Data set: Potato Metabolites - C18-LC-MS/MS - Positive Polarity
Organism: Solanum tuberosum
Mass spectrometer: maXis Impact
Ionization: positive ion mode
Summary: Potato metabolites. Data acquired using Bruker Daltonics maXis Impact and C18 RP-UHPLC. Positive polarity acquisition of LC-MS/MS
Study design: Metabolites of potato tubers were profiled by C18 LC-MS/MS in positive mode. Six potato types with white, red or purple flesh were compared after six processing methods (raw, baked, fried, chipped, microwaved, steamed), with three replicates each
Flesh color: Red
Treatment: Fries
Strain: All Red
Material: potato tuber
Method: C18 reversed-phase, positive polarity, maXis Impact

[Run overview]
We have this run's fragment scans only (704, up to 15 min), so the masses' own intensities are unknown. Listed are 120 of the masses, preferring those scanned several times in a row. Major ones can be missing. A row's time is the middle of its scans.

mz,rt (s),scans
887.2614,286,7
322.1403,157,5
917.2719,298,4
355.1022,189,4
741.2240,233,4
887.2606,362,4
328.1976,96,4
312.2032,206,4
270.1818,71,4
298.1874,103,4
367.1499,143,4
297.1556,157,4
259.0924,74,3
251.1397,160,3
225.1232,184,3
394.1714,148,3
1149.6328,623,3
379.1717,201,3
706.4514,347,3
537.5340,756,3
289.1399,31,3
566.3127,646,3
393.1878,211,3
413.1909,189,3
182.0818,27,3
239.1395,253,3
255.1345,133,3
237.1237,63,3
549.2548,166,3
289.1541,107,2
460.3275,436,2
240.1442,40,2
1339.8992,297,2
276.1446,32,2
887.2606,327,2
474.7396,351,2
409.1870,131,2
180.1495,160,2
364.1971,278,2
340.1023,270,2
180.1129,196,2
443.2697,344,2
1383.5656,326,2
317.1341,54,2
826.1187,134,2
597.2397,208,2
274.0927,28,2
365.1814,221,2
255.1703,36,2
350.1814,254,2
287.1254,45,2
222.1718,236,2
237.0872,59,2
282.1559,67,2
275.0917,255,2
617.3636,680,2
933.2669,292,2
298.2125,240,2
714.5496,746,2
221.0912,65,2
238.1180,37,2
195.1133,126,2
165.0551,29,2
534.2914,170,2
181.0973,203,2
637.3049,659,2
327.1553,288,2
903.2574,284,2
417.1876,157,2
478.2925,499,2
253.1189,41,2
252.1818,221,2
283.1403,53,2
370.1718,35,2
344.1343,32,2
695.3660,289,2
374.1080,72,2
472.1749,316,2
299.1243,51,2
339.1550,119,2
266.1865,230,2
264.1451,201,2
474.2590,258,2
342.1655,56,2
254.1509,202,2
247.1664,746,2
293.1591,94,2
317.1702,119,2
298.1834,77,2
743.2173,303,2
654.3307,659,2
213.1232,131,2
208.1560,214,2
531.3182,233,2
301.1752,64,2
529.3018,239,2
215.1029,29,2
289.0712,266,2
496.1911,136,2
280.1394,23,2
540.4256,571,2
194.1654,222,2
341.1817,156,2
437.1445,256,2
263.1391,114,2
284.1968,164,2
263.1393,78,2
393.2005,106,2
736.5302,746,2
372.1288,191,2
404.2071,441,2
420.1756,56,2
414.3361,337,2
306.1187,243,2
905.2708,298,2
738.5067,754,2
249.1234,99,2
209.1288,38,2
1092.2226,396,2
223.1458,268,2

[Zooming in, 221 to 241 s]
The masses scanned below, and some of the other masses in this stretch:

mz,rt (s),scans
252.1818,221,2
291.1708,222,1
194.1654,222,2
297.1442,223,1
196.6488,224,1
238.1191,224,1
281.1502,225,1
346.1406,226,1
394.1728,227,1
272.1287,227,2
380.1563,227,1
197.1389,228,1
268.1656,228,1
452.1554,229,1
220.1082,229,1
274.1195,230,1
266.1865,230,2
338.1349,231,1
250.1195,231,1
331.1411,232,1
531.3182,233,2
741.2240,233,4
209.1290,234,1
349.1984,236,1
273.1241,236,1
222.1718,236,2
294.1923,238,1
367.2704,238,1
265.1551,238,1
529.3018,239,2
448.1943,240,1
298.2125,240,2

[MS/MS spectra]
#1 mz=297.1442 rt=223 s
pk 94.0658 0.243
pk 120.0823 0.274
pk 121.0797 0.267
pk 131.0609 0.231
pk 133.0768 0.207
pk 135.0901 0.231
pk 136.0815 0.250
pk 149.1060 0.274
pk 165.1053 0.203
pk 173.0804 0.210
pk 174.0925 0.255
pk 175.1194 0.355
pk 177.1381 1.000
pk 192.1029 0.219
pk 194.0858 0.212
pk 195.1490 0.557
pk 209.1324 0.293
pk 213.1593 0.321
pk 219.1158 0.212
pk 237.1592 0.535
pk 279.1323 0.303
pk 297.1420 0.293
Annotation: Likely formula C14H20N2O5 ([M+H]+, ion C14H21N2O5+). A better scan would help confirm this. Confidence 0.78.
Peak formulas, by exact mass:
  297.1420 = precursor
  279.1323 = C14H19N2O4+ loss of H2O
  213.1593 = C11H21N2O2+ loss of C3O3
  195.1490 = C11H19N2O+ loss of C3H2O4
  192.1029 = C11H14NO2+ loss of C3H7NO3
  177.1381 = C11H17N2+ loss of C3H4O5
  174.0925 = C11H12NO+ loss of C3H9NO4
  173.0804 = C8H13O4+ loss of C6H8N2O
  149.1060 = C9H13N2+ loss of C5H8O5
  133.0768 = C8H9N2+ loss of C6H12O5
  131.0609 = C8H7N2+ loss of C6H14O5
  94.0658 = C6H8N+
Structure candidates for C14H20N2O5 [M+H]+, most likely first:
  0.11 CC(O)C1C(=O)N2C(C(=O)O)=C(C3CNCC3CO)CC12
  0.03 CC(O)C1C(=O)N2C(C(=O)O)=C(C3CNC(CO)C3)CC12
  0.86 other

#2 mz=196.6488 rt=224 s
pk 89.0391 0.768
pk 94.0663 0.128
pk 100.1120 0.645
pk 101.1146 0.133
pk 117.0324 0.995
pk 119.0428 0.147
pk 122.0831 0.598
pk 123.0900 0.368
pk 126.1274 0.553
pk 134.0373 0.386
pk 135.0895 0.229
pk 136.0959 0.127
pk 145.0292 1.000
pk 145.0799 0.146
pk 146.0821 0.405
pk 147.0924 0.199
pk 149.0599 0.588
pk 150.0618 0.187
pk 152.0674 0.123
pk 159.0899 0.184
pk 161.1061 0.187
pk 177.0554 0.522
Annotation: Unknown.

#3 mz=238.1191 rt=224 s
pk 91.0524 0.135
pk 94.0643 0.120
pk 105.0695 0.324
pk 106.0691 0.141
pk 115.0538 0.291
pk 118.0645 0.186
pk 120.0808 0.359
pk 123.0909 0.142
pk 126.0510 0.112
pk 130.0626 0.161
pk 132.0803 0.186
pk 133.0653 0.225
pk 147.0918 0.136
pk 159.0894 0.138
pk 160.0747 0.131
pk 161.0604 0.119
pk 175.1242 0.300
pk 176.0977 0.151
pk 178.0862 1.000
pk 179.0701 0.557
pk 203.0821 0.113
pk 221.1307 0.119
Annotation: Best ion formula, uncertain: C11H16N3O3+. This ion alone may not settle the call. Confidence 0.75.
Peak formulas, by exact mass:
  203.0821 = C11H11N2O2+ loss of H2O + NH3
  179.0701 = C10H11O3+ loss of CH5N3
  178.0862 = C10H12NO2+ loss of CH4N2O
  161.0604 = C10H9O2+ loss of CH7N3O
  160.0747 = C10H10NO+ loss of CH6N2O2
  147.0918 = C9H11N2+ loss of C2H5NO3
  133.0653 = C9H9O+ loss of C2H7N3O2
  132.0803 = C9H10N+ loss of C2H6N2O3
  123.0909 = C7H11N2+ loss of C4H5NO3
  120.0808 = C8H10N+ loss of C3H6N2O3
  118.0645 = C8H8N+ loss of C3H8N2O3
  115.0538 = C9H7+ loss of C2H9N3O3
  105.0695 = C8H9+ loss of C3H7N3O3
  94.0643 = C6H8N+ loss of C5H8N2O3

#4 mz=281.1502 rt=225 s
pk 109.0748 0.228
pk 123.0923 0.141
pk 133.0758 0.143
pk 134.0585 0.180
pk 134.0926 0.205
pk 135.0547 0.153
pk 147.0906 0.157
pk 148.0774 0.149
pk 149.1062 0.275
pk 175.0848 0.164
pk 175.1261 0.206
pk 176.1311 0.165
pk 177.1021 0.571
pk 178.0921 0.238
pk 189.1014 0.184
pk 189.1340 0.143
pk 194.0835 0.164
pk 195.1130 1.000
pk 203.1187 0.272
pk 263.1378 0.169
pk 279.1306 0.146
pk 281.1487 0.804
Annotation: Best ion formula, uncertain: C14H21N2O4+. Confidence 0.58.
Peak formulas, by exact mass:
  281.1487 = precursor
  263.1378 = C14H19N2O3+ loss of H2O
  203.1187 = C12H15N2O+ loss of C2H6O3
  195.1130 = C10H15N2O2+ loss of C4H6O2
  194.0835 = C13H10N2+•
  189.1014 = C11H13N2O+ loss of C3H8O3
  177.1021 = C10H13N2O+ loss of C4H8O3
  176.1311 = C11H16N2+•
  149.1062 = C9H13N2+ loss of C5H8O4
  147.0906 = C9H11N2+ loss of C5H10O4
  135.0547 = C7H7N2O+ loss of C7H14O3
  133.0758 = C8H9N2+ loss of C6H12O4
  123.0923 = C7H11N2+ loss of C7H10O4
  109.0748 = C6H9N2+ loss of C8H12O4

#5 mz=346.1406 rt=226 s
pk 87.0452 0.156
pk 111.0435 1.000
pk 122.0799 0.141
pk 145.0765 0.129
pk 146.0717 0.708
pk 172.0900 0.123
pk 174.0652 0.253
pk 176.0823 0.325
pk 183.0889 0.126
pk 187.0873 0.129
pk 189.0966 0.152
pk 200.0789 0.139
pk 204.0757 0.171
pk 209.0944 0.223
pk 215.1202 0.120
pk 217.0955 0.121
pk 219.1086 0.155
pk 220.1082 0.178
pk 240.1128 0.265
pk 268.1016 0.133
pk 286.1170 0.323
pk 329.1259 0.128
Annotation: Likely formula C17H19N3O5 ([M+H]+, ion C17H20N3O5+). A better scan would help confirm this. Confidence 0.83.
Peak formulas, by exact mass:
  286.1170 = C15H16N3O3+ loss of C2H4O2
  240.1128 = C14H14N3O+ loss of C3H6O4
  220.1082 = C11H14N3O2+ loss of C6H6O3
  217.0955 = C12H13N2O2+ loss of C5H7NO3
  204.0757 = C10H10N3O2+ loss of C7H10O3
  200.0789 = C8H12N2O4+•
  187.0873 = C11H11N2O+ loss of C6H9NO4
  183.0889 = C9H13NO3+•
  176.0823 = C9H10N3O+ loss of C8H10O4
  174.0652 = C9H8N3O+ loss of C8H12O4
  146.0717 = C8H8N3+
  145.0765 = C9H9N2+
  122.0799 = C4H12NO3+
  111.0435 = C6H7O2+
  87.0452 = C4H7O2+

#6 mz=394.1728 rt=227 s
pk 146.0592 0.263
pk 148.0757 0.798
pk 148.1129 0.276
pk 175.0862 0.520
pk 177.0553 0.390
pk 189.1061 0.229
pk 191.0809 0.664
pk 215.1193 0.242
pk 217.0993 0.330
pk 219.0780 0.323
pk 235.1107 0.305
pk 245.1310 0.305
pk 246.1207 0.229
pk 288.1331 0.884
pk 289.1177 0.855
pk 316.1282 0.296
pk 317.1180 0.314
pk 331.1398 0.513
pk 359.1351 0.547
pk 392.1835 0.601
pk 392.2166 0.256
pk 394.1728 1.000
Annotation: Mass differences fit H2O + NH3 to 359.1351. Low-mass fragments fit 148.1129 C10H14N+.

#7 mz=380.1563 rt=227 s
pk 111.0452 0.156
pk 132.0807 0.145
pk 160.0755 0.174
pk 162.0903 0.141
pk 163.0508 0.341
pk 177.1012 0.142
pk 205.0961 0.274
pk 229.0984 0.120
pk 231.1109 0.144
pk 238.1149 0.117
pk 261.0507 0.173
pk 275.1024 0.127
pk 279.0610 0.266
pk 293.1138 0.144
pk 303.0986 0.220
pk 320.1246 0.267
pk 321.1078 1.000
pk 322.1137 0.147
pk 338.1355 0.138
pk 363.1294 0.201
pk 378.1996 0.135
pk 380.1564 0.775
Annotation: Likely formula C16H21N5O6 ([M+H]+, ion C16H22N5O6+). Confidence 0.76.
Peak formulas, by exact mass:
  380.1564 = precursor
  363.1294 = C16H19N4O6+ loss of NH3
  338.1355 = C15H20N3O6+ loss of CH2N2
  321.1078 = C15H17N2O6+ loss of CH5N3
  320.1246 = C15H18N3O5+ loss of CH4N2O
  303.0986 = C15H15N2O5+ loss of CH7N3O
  293.1138 = C14H17N2O5+ loss of C2H5N3O
  279.0610 = C12H11N2O6+ loss of C4H11N3
  275.1024 = C14H15N2O4+ loss of C2H7N3O2
  261.0507 = C12H9N2O5+ loss of C4H13N3O
  238.1149 = C6H16N5O5+ loss of C10H6O
  229.0984 = C13H13N2O2+ loss of C3H9N3O4
  205.0961 = C11H13N2O2+ loss of C5H9N3O4
  177.1012 = C10H13N2O+
  163.0508 = C8H7N2O2+
  162.0903 = C10H12NO+
  160.0755 = C10H10NO+
  132.0807 = C9H10N+
  111.0452 = C6H7O2+

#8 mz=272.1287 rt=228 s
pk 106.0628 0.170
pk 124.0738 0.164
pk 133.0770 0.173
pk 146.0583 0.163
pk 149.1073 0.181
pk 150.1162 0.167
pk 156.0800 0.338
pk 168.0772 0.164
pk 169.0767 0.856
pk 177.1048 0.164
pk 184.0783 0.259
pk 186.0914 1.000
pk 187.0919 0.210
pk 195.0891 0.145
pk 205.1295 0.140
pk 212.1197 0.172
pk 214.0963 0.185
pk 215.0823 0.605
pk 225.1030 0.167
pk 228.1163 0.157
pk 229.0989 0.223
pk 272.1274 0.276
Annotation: Likely formula C16H17NO3 ([M+H]+, ion C16H18NO3+). Some main peaks are unassigned, so the spectrum may be mixed.

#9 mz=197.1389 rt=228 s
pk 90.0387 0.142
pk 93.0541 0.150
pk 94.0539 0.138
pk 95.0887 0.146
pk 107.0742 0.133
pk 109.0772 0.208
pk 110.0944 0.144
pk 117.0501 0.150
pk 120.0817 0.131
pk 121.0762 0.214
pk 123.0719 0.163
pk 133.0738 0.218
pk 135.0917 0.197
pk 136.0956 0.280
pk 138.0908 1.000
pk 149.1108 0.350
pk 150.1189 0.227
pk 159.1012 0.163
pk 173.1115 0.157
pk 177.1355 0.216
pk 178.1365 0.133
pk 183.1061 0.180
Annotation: Low-mass fragments fit 120.0817 C8H10N+, 109.0772 C6H9N2+, 93.0541 C3H9O3+.

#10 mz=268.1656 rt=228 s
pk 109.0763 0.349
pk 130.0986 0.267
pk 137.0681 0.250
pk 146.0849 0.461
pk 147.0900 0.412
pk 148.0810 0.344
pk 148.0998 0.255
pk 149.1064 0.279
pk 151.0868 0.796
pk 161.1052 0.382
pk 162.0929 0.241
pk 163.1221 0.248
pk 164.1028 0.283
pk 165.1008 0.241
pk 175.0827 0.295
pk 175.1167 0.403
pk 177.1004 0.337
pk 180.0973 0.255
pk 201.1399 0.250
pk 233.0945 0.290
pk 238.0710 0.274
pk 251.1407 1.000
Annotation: Best ion formula, uncertain: C13H22N3O3+. Confidence 0.87.
Peak formulas, by exact mass:
  251.1407 = C13H19N2O3+ loss of NH3
  164.1028 = C5H14N3O3+ loss of C8H8
  163.1221 = C10H15N2+ loss of C3H7NO3
  151.0868 = C8H11N2O+ loss of C5H11NO2
  149.1064 = C9H13N2+ loss of C4H9NO3
  148.0998 = C9H12N2+•
  146.0849 = C9H10N2+•
  109.0763 = C6H9N2+ loss of C7H13NO3

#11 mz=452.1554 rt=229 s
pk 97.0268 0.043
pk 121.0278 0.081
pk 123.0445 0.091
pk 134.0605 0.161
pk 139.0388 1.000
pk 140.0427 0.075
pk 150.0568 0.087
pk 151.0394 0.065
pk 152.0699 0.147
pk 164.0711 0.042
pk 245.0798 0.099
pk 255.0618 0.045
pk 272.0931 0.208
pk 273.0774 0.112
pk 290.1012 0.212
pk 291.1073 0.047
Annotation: The ion is C21H26NO10+. Confidence 0.99. Class: Flavonoids.
Peak formulas, by exact mass:
  290.1012 = C15H16NO5+ loss of C6H10O5
  273.0774 = C15H13O5+ loss of C6H13NO5
  272.0931 = C15H14NO4+ loss of C6H12O6
  245.0798 = C14H13O4+
  164.0711 = C9H10NO2+
  152.0699 = C8H10NO2+
  151.0394 = C8H7O3+
  139.0388 = C7H7O3+
  134.0605 = C8H8NO+
  123.0445 = C7H7O2+
  121.0278 = C7H5O2+

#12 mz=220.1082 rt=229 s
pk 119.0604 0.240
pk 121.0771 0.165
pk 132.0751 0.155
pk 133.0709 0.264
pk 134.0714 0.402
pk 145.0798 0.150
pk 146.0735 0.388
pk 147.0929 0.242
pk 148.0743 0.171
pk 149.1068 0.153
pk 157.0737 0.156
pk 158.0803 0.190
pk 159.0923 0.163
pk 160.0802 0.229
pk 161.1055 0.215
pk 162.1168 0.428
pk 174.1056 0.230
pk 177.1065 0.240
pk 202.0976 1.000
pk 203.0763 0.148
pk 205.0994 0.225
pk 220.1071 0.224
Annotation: Likely formula C11H13N3O2 ([M+H]+, ion C11H14N3O2+).

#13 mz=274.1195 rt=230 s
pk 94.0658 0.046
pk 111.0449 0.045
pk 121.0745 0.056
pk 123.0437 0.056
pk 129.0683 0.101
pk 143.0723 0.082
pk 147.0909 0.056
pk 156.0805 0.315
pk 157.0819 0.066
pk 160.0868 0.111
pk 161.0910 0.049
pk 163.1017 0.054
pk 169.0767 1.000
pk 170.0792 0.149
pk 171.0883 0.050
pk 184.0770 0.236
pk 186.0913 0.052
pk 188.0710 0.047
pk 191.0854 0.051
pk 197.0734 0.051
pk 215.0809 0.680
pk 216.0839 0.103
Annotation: Likely formula C14H15N3O3 ([M+H]+, ion C14H16N3O3+). Confidence 0.86.
Peak formulas, by exact mass:
  215.0809 = C12H11N2O2+ loss of C2H5NO
  188.0710 = C11H10NO2+ loss of C3H6N2O
  186.0913 = C12H12NO+ loss of C2H4N2O2
  184.0770 = C12H10NO+ loss of C2H6N2O2
  169.0767 = C11H9N2+ loss of C3H7NO3
  160.0868 = C9H10N3+ loss of C5H6O3
  156.0805 = C11H10N+ loss of C3H6N2O3
  147.0909 = C9H11N2+ loss of C5H5NO3
  123.0437 = C7H7O2+ loss of C7H9N3O
  111.0449 = C6H7O2+ loss of C8H9N3O
  94.0658 = C6H8N+ loss of C8H8N2O3
Structure candidates for C14H15N3O3 [M+H]+, most likely first:
  0.20 NC(=O)CC1NC(C(=O)O)Cc2c1[nH]c1ccccc21 (in silico)
  0.80 other

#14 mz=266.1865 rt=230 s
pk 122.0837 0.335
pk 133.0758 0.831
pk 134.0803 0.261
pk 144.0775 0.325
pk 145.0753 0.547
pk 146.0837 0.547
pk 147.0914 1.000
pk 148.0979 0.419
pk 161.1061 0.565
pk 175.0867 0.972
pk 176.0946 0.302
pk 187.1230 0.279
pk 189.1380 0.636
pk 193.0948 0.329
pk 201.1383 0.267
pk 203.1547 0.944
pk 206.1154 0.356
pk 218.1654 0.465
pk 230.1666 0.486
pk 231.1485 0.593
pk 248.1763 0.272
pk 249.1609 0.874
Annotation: Best ion formula, uncertain: C14H24N3O2+. Confidence 0.65.
Peak formulas, by exact mass:
  249.1609 = C14H21N2O2+ loss of NH3
  248.1763 = C14H22N3O+ loss of H2O
  231.1485 = C14H19N2O+ loss of H2O + NH3
  230.1666 = C14H20N3+ loss of 2 H2O
  218.1654 = C13H20N3+ loss of CH4O2
  203.1547 = C13H19N2+ loss of CH5NO2
  201.1383 = C13H17N2+
  189.1380 = C12H17N2+ loss of C2H7NO2
  187.1230 = C12H15N2+
  176.0946 = C10H12N2O+•
  161.1061 = C10H13N2+ loss of C4H11NO2
  147.0914 = C9H11N2+ loss of C5H13NO2
  146.0837 = C9H10N2+•
  145.0753 = C9H9N2+
  144.0775 = C5H10N3O2+ loss of C9H14
  133.0758 = C8H9N2+ loss of C6H15NO2
  122.0837 = C7H10N2+•

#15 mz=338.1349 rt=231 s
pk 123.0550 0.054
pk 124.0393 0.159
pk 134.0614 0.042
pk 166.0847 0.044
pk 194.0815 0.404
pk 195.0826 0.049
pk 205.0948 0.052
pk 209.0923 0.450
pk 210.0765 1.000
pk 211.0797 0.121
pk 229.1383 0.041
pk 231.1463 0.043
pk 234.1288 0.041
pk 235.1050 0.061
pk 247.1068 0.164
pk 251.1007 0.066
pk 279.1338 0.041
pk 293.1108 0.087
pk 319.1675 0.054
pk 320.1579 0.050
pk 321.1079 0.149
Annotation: The ion is C15H20N3O6+. Confidence 0.97. Class: Carboxylic acids and derivatives.
Peak formulas, by exact mass:
  321.1079 = C15H17N2O6+ loss of NH3
  293.1108 = C14H17N2O5+ loss of CH3NO
  279.1338 = C14H19N2O4+ loss of CHNO2
  251.1007 = C12H15N2O4+ loss of C3H5NO2
  247.1068 = C13H15N2O3+ loss of C2H5NO3
  210.0765 = C10H12NO4+ loss of C5H8N2O2
  209.0923 = C10H13N2O3+ loss of C5H7NO3
  194.0815 = C10H12NO3+ loss of C5H8N2O3
  124.0393 = C6H6NO2+
  123.0550 = C6H7N2O+

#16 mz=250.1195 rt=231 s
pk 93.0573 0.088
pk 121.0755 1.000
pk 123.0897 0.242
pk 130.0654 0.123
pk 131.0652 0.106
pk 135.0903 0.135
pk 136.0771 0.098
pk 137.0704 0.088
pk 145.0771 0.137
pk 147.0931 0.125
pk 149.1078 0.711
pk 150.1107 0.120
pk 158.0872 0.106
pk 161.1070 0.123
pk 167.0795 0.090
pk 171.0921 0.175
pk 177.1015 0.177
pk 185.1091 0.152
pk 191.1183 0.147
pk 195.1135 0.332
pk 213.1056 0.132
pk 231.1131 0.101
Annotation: Best ion formula, uncertain: C12H16N3O3+. Confidence 0.58.
Peak formulas, by exact mass:
  195.1135 = C10H15N2O2+ loss of C2HNO
  191.1183 = C11H15N2O+ loss of CHNO2
  177.1015 = C10H13N2O+ loss of C2H3NO2
  171.0921 = C11H11N2+ loss of CH5NO3
  161.1070 = C10H13N2+ loss of C2H3NO3
  149.1078 = C9H13N2+ loss of C3H3NO3
  145.0771 = C9H9N2+ loss of C3H7NO3
  137.0704 = C7H9N2O+ loss of C5H7NO2
  130.0654 = C9H8N+ loss of C3H8N2O3
  121.0755 = C7H9N2+ loss of C5H7NO3

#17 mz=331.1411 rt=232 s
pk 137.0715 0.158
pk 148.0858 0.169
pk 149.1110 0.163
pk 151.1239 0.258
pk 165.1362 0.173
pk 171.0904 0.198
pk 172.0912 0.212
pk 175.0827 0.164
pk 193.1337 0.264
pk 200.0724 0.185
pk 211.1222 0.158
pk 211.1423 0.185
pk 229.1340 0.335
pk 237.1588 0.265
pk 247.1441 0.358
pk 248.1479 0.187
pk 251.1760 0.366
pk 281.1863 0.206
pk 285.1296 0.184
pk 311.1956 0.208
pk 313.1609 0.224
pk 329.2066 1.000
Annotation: Mass differences fit HPO3 to 251.1760. Low-mass fragments fit 151.1239 C9H15N2+.

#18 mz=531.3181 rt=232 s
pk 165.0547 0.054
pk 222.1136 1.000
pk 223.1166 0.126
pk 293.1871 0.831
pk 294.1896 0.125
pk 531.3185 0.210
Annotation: Likely Kukoamine A, O=C(CCc1ccc(O)c(O)c1)NCCCNCCCCNCCCNC(=O)CCc1ccc(O)c(O)c1 (C28H42N4O6, [M+H]+). Confidence 0.80. Class: Phenols.
Peak formulas, by exact mass:
  531.3185 = precursor
  293.1871 = C16H25N2O3+ (*CCCCNCCCNC(=O)CCc1ccc(O)c(O)c1)
  222.1136 = C12H16NO3+ (*CCCNC(=O)CCc1ccc(O)c(O)c1)
  165.0547 = C9H9O3+ (*C(=O)CCc1ccc(O)c(O)c1)
Structure candidates for C28H42N4O6 [M+H]+, most likely first:
  0.80 Kukoamine A, O=C(CCc1ccc(O)c(O)c1)NCCCNCCCCNCCCNC(=O)CCc1ccc(O)c(O)c1
  0.14 Kukoamine B, NCCCN(CCCCNCCCNC(=O)CCc1ccc(O)c(O)c1)C(=O)CCc1ccc(O)c(O)c1
  0.06 other

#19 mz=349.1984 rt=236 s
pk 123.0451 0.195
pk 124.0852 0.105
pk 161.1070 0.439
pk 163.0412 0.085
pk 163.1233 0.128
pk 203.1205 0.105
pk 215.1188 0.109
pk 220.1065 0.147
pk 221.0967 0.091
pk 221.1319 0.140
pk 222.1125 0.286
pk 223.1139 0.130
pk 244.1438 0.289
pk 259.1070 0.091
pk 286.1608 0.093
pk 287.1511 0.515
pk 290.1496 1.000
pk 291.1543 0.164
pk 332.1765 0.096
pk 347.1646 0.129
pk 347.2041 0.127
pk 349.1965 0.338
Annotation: Low-mass fragments fit 161.1070 C10H13N2+, 123.0451 C7H7O2+.

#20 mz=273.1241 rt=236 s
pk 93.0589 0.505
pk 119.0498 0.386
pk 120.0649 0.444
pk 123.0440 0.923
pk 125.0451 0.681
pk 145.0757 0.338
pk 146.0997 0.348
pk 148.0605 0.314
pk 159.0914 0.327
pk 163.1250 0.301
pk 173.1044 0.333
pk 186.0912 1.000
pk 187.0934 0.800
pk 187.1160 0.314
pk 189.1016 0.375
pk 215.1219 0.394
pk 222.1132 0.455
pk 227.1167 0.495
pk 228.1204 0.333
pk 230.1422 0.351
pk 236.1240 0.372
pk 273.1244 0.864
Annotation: Best ion formula, uncertain: C15H17N2O3+.

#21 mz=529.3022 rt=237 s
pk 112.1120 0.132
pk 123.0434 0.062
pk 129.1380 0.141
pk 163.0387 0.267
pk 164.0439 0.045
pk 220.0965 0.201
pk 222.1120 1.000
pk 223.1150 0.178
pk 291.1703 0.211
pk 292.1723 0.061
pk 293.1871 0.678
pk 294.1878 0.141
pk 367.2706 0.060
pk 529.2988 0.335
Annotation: Likely formula C28H40N4O6 ([M+H]+, ion C28H41N4O6+). Confidence 0.97. Class: Phenols.
Peak formulas, by exact mass:
  529.2988 = precursor
  367.2706 = C19H35N4O3+ loss of C9H6O3
  293.1871 = C16H25N2O3+
  291.1703 = C16H23N2O3+
  222.1120 = C12H16NO3+
  220.0965 = C12H14NO3+
  163.0387 = C9H7O3+
  129.1380 = C7H17N2+
  123.0434 = C7H7O2+
  112.1120 = C7H14N+

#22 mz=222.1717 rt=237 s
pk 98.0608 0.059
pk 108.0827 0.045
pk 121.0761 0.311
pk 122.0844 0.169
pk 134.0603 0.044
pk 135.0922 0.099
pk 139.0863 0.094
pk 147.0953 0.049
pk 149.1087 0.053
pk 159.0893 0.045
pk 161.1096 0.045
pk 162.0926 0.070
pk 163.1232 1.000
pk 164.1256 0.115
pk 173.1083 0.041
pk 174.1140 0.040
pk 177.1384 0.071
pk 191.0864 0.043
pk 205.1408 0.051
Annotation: Likely formula C11H19N5 ([M+H]+, ion C11H20N5+). Confidence 0.89.
Peak formulas, by exact mass:
  163.1232 = C10H15N2+ loss of CH5N3
  135.0922 = C8H11N2+ loss of C3H9N3
  122.0844 = C7H10N2+•
  121.0761 = C7H9N2+ loss of C4H11N3

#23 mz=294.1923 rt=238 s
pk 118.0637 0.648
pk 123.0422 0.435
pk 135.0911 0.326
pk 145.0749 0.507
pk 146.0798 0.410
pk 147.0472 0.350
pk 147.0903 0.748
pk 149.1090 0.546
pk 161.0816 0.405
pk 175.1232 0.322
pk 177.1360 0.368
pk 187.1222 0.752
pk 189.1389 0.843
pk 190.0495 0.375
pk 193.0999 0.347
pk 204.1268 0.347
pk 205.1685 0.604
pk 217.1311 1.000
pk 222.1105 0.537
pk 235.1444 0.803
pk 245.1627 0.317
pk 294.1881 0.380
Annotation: Likely formula C14H23N5O2 ([M+H]+, ion C14H24N5O2+). A better scan would help confirm this. Confidence 0.82.
Peak formulas, by exact mass:
  245.1627 = C13H19N5+•
  235.1444 = C13H19N2O2+ loss of CH5N3
  222.1105 = C10H14N4O2+•
  217.1311 = C11H15N5+•
  205.1685 = C13H21N2+ loss of CH3N3O2
  204.1268 = C12H16N2O+•
  189.1389 = C12H17N2+ loss of C2H7N3O2
  187.1222 = C12H15N2+ loss of C2H9N3O2
  175.1232 = C11H15N2+ loss of C3H9N3O2
  161.0816 = C8H9N4+ loss of C6H15NO2
  147.0903 = C9H11N2+ loss of C5H13N3O2
  145.0749 = C9H9N2+ loss of C5H15N3O2
  135.0911 = C8H11N2+ loss of C6H13N3O2
  123.0422 = C5H5N3O+•

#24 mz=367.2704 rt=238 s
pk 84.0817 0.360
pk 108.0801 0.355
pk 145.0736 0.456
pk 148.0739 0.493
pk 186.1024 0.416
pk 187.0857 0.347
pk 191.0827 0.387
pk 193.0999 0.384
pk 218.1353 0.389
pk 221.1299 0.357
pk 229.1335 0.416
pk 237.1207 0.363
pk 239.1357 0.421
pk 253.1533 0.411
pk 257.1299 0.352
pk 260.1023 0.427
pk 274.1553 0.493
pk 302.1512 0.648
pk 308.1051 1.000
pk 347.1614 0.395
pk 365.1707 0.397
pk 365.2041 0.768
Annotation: The ion is C19H35N4O3+. A better scan would help confirm this. Some main peaks are unassigned, so the spectrum may be mixed.

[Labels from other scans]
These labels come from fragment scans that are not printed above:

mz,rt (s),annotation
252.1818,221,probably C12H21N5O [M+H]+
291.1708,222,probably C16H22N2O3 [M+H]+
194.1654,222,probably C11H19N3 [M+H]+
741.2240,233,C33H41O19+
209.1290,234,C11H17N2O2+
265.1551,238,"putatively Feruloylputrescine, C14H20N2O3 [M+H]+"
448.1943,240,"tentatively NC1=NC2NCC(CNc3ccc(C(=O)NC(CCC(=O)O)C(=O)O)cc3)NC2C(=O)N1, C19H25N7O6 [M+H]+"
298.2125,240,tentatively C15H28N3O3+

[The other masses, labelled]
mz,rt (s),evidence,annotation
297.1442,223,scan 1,probably C14H20N2O5 [M+H]+
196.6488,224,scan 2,no label
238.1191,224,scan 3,tentatively C11H16N3O3+
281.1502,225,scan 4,tentatively C14H21N2O4+
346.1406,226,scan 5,probably C17H19N3O5 [M+H]+
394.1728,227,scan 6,no label
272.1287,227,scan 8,probably C16H17NO3 [M+H]+ (the spectrum may be mixed)
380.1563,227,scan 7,probably C16H21N5O6 [M+H]+
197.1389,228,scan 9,no label
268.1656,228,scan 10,tentatively C13H22N3O3+
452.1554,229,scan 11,C21H26NO10+
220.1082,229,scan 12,probably C11H13N3O2 [M+H]+
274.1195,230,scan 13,probably C14H15N3O3 [M+H]+
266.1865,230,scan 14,tentatively C14H24N3O2+
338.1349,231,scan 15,C15H20N3O6+
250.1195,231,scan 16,tentatively C12H16N3O3+
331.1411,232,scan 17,no label
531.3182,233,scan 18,"likely Kukoamine A, C28H42N4O6 [M+H]+"
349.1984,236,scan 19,no label
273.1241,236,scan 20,tentatively C15H17N2O3+
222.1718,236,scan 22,probably C11H19N5 [M+H]+
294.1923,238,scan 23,probably C14H23N5O2 [M+H]+
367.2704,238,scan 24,probably C19H35N4O3+ (the spectrum may be mixed)
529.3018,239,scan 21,probably C28H40N4O6 [M+H]+